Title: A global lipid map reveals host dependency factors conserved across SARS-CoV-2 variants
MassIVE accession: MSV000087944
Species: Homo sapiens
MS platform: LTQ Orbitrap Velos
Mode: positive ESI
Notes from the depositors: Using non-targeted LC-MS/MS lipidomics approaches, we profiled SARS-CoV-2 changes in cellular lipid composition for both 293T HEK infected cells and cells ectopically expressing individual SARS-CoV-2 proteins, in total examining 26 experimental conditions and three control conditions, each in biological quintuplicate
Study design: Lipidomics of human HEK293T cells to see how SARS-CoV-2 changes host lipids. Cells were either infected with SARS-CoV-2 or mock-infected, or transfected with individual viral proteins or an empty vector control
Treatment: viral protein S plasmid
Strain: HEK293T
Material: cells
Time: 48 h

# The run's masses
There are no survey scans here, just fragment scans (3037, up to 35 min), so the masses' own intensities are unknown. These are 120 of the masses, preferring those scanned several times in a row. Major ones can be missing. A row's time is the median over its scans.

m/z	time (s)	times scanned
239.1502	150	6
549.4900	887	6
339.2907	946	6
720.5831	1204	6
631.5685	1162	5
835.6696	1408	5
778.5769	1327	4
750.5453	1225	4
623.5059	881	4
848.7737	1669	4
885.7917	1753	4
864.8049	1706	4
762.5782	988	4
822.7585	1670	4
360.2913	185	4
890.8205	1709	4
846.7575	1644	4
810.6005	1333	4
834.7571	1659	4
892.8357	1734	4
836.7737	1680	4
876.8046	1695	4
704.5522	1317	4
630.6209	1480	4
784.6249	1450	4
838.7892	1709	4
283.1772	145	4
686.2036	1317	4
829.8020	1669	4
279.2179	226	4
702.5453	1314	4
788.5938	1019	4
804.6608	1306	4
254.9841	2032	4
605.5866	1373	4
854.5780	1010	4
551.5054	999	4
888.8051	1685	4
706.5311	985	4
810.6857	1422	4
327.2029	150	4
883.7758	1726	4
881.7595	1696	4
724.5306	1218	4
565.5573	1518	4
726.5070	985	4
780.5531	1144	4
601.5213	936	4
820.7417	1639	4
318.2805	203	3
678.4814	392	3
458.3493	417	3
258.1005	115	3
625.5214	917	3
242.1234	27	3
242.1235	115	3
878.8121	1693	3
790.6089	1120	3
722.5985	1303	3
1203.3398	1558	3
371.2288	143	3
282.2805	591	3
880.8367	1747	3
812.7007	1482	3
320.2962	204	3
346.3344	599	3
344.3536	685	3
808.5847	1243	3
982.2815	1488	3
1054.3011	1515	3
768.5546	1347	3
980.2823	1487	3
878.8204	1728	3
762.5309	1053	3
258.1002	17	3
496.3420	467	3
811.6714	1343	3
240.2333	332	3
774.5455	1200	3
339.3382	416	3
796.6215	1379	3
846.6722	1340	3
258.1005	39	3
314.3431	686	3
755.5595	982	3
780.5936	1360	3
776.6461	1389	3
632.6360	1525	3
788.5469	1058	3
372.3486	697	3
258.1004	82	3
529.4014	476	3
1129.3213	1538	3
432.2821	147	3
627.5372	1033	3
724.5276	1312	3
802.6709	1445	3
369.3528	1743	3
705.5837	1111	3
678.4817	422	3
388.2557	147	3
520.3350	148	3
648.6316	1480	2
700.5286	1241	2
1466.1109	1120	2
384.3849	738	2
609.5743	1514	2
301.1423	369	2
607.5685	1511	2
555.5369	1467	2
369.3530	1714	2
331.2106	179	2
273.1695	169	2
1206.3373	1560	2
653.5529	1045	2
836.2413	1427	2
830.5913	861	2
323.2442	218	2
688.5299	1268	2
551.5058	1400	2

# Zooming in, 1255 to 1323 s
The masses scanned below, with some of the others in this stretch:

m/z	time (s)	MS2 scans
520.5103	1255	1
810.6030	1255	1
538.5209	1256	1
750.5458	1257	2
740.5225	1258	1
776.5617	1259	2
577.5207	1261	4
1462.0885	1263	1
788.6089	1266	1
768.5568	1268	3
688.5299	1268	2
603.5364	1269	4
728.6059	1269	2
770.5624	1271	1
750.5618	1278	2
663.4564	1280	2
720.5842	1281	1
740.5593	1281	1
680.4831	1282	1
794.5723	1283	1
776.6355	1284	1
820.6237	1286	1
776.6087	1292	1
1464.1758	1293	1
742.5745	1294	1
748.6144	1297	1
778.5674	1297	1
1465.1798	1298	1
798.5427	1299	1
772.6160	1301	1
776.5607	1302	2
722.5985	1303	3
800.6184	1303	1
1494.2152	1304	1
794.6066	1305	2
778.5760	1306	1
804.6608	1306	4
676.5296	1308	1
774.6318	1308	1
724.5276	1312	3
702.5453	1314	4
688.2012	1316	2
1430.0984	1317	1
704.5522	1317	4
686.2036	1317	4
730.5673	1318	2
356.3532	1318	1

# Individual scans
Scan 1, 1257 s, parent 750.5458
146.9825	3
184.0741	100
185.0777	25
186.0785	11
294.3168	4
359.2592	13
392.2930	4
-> Tentative composition C43H77NO7P+. Class: Glycerophospholipids.
Peak assignments: m/z 392.2930 C20H43NO4P+ | m/z 359.2592 C23H35O3+ | m/z 294.3168 C20H40N+ | m/z 184.0741 C5H15NO4P+

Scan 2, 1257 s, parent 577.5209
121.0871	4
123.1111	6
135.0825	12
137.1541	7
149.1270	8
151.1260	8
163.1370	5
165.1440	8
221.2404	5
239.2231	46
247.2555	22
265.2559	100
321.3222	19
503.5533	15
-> Tentative composition C37H69O4+. A better scan would help confirm this. Much of the strong signal is not assigned to this ion.

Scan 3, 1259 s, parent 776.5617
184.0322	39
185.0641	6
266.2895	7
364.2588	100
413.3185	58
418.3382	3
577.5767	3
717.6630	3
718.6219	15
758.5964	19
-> Tentative composition C45H79NO7P+.

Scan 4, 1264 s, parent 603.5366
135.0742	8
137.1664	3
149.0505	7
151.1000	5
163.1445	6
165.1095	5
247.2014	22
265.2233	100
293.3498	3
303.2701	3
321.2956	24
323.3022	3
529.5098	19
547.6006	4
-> Tentative composition C39H71O4+. Much of the strong signal is not assigned to this ion.

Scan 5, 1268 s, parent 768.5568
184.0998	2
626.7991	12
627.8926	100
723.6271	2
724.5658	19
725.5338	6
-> Tentative composition C43H79NO8P+. Much of the strong signal is not assigned to this ion.

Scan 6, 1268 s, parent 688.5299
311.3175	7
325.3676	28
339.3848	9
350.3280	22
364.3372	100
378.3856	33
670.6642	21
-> Composition C38H75NO7P+; not identified further. A better scan would help confirm this.

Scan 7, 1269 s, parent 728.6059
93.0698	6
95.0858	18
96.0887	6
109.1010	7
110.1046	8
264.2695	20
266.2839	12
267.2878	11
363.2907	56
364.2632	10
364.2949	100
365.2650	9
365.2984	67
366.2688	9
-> Tentative composition C42H82NO8+.

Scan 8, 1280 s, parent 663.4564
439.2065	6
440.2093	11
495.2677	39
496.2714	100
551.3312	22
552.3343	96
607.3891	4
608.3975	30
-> Likely Tris(2,4-di-tert-butylphenyl)phosphate, CC(C)(C)c1ccc(OP(=O)(Oc2ccc(C(C)(C)C)cc2C(C)(C)C)Oc2ccc(C(C)(C)C)cc2C(C)(C)C)c(C(C)(C)C)c1 (C42H63O4P, [M+H]+).

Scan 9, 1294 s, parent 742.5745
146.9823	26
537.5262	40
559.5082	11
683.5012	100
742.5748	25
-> C40H82NNaO7P+; most likely C40H82NO7P as [M+Na]+. No structure assigned. Class: Glycerophospholipids.
Peak assignments: m/z 742.5748 precursor | m/z 683.5012 C37H73NaO7P+ | m/z 559.5082 C35H68NaO3+ | m/z 537.5262 C35H69O3+ | m/z 146.9823 C2H5NaO4P+

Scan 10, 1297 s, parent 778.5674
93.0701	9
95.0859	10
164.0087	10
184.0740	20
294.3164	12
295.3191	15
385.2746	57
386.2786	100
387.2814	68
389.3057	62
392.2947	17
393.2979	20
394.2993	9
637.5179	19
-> Tentative composition C45H79NO7P+. What was isolated is the M+2 isotope of that ion.

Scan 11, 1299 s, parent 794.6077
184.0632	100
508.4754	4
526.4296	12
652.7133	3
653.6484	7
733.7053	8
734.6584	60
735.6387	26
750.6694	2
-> Tentative composition C46H85NO7P+. A better scan would help confirm this.

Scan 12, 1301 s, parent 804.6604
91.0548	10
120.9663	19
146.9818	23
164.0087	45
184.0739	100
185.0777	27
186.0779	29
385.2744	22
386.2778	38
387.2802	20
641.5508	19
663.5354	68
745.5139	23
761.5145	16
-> Small ions: 91.0548 C7H7+.

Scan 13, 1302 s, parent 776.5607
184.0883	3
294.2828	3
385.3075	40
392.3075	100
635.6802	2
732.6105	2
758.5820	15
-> Composition C45H79NO7P+; not identified further. Class: Glycerophospholipids. A better scan would help confirm this.

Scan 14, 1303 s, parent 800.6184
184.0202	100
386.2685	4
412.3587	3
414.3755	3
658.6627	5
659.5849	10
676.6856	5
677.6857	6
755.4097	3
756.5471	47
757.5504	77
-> Tentative composition C45H87NO8P+. A better scan would help confirm this.

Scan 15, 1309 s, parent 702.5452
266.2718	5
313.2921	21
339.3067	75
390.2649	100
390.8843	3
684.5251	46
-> Tentative composition C39H77NO7P+. A better scan would help confirm this.

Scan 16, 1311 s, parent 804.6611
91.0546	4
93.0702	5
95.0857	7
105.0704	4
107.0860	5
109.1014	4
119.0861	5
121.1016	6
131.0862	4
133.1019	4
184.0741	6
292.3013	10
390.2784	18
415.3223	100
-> Small ions: 121.1016 C9H13+, 107.0860 C8H11+, 95.0857 C7H11+, 93.0702 C7H9+.

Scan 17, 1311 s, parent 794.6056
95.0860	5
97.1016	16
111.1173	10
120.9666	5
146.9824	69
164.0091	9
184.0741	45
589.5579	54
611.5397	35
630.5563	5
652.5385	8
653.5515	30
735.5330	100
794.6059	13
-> Tentatively the lipid PC O-36:2 (C44H86NO7P, [M+Na]+).
Peak assignments: m/z 794.6059 precursor | m/z 735.5330 C41H77NaO7P+ | m/z 611.5397 C39H72NaO3+ | m/z 589.5579 C39H73O3+ | m/z 164.0091 C2H8NNaO4P+ | m/z 146.9824 C2H5NaO4P+ | m/z 111.1173 C8H15+ | m/z 97.1016 C7H13+ | m/z 95.0860 C7H11+

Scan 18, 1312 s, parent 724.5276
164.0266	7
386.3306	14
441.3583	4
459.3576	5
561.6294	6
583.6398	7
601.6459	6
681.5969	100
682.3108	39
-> Composition C39H76NNaO7P+; not identified further. A better scan would help confirm this. Much of the strong signal is not assigned to this ion.

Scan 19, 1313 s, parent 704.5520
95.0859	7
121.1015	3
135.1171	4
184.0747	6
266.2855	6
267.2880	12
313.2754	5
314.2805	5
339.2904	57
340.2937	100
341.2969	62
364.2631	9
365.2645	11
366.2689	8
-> Tentative composition C39H77NO7P+. What was isolated is the M+2 isotope of that ion.

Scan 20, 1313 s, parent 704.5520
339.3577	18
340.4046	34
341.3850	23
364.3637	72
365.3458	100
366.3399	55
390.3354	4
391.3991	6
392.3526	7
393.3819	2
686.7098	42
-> Tentative composition C39H77NO7P+. What was isolated is the M+2 isotope of that ion.

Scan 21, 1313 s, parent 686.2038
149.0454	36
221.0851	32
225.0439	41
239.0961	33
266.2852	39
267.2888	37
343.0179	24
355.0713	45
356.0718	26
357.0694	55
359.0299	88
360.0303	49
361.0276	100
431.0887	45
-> Likely siloxane background ion.

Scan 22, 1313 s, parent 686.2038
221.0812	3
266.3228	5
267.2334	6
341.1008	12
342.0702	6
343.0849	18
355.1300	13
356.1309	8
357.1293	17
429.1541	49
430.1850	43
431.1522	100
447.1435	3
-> Likely siloxane background ion. A better scan would help confirm this.

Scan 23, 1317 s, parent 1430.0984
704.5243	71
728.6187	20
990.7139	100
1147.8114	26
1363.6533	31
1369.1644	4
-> Tentative composition C78H156N2NaO14P2+. Another ion of the same compound would help confirm this.

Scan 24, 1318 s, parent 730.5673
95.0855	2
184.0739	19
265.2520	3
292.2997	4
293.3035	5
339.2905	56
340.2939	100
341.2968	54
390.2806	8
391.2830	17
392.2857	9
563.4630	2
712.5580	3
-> Tentative composition C41H79NO7P+. What was isolated is the M+2 isotope of that ion.

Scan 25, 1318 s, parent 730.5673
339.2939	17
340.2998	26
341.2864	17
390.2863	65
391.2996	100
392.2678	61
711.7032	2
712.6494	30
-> Tentative composition C41H79NO7P+. What was isolated is the M+2 isotope of that ion.

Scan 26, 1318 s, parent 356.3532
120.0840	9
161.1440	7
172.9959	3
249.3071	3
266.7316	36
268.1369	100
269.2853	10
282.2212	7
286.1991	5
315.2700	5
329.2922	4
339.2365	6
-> Tentative composition C22H46NO2+. Much of the strong signal is not assigned to this ion.

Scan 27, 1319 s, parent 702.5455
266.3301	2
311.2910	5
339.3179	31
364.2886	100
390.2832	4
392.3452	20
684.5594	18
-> Composition C39H77NO7P+; not identified further. A better scan would help confirm this.

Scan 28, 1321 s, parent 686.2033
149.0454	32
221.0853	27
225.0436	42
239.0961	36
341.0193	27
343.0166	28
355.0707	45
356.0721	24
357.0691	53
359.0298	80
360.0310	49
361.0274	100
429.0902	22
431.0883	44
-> Likely siloxane background ion.

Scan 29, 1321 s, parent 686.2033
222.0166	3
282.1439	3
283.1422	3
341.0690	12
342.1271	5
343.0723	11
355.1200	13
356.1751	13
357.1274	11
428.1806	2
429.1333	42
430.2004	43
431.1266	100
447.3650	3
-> Likely siloxane background ion. A better scan would help confirm this.

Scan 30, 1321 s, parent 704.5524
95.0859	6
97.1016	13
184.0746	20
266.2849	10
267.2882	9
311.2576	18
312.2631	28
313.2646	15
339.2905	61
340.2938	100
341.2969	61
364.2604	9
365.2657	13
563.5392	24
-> Tentative composition C39H77NO7P+. What was isolated is the M+2 isotope of that ion.

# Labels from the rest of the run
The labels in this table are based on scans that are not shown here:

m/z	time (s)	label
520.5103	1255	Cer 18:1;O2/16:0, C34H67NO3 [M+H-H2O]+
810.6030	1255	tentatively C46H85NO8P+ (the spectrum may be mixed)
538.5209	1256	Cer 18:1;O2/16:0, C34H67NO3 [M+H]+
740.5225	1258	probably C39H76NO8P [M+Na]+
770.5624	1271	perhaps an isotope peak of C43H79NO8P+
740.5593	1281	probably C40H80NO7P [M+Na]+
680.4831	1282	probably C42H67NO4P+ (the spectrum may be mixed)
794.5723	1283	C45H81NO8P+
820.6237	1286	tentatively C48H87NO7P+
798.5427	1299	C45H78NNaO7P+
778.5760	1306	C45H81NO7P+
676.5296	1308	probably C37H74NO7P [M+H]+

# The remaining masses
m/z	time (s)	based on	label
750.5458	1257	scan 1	tentatively C43H77NO7P+
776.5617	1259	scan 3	tentatively C45H79NO7P+
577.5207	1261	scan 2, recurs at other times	tentatively C37H69O4+ (the spectrum may be mixed) (perhaps background, or a peak's tail)
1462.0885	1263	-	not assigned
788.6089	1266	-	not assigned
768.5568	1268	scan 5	tentatively C43H79NO8P+ (the spectrum may be mixed)
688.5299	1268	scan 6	probably C38H75NO7P+
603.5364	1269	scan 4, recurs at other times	tentatively C39H71O4+ (the spectrum may be mixed) (perhaps background, or a peak's tail)
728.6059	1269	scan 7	tentatively C42H82NO8+
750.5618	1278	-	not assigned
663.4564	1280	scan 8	likely Tris(2,4-di-tert-butylphenyl)phosphate, C42H63O4P [M+H]+, usually a lab contaminant
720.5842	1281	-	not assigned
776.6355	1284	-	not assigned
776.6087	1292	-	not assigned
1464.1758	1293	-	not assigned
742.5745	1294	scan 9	probably C40H82NO7P [M+Na]+
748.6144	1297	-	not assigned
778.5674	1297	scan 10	perhaps an isotope peak of C45H79NO7P+
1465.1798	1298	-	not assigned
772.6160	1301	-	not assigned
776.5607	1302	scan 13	probably C45H79NO7P+
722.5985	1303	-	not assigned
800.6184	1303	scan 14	tentatively C45H87NO8P+
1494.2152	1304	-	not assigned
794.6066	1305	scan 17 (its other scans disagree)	tentatively PC O-36:2, C44H86NO7P [M+Na]+
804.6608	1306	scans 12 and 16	not assigned
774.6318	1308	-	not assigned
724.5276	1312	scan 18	probably C39H76NNaO7P+ (the spectrum may be mixed)
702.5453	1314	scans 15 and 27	tentatively C39H77NO7P+
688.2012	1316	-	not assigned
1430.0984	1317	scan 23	tentatively C78H156N2NaO14P2+
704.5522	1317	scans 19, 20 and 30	perhaps an isotope peak of C39H77NO7P+
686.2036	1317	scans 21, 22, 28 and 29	probably a siloxane background ion
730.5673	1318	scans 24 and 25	perhaps an isotope peak of C41H79NO7P+
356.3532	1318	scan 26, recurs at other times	tentatively C22H46NO2+ (the spectrum may be mixed) (perhaps background, or a peak's tail)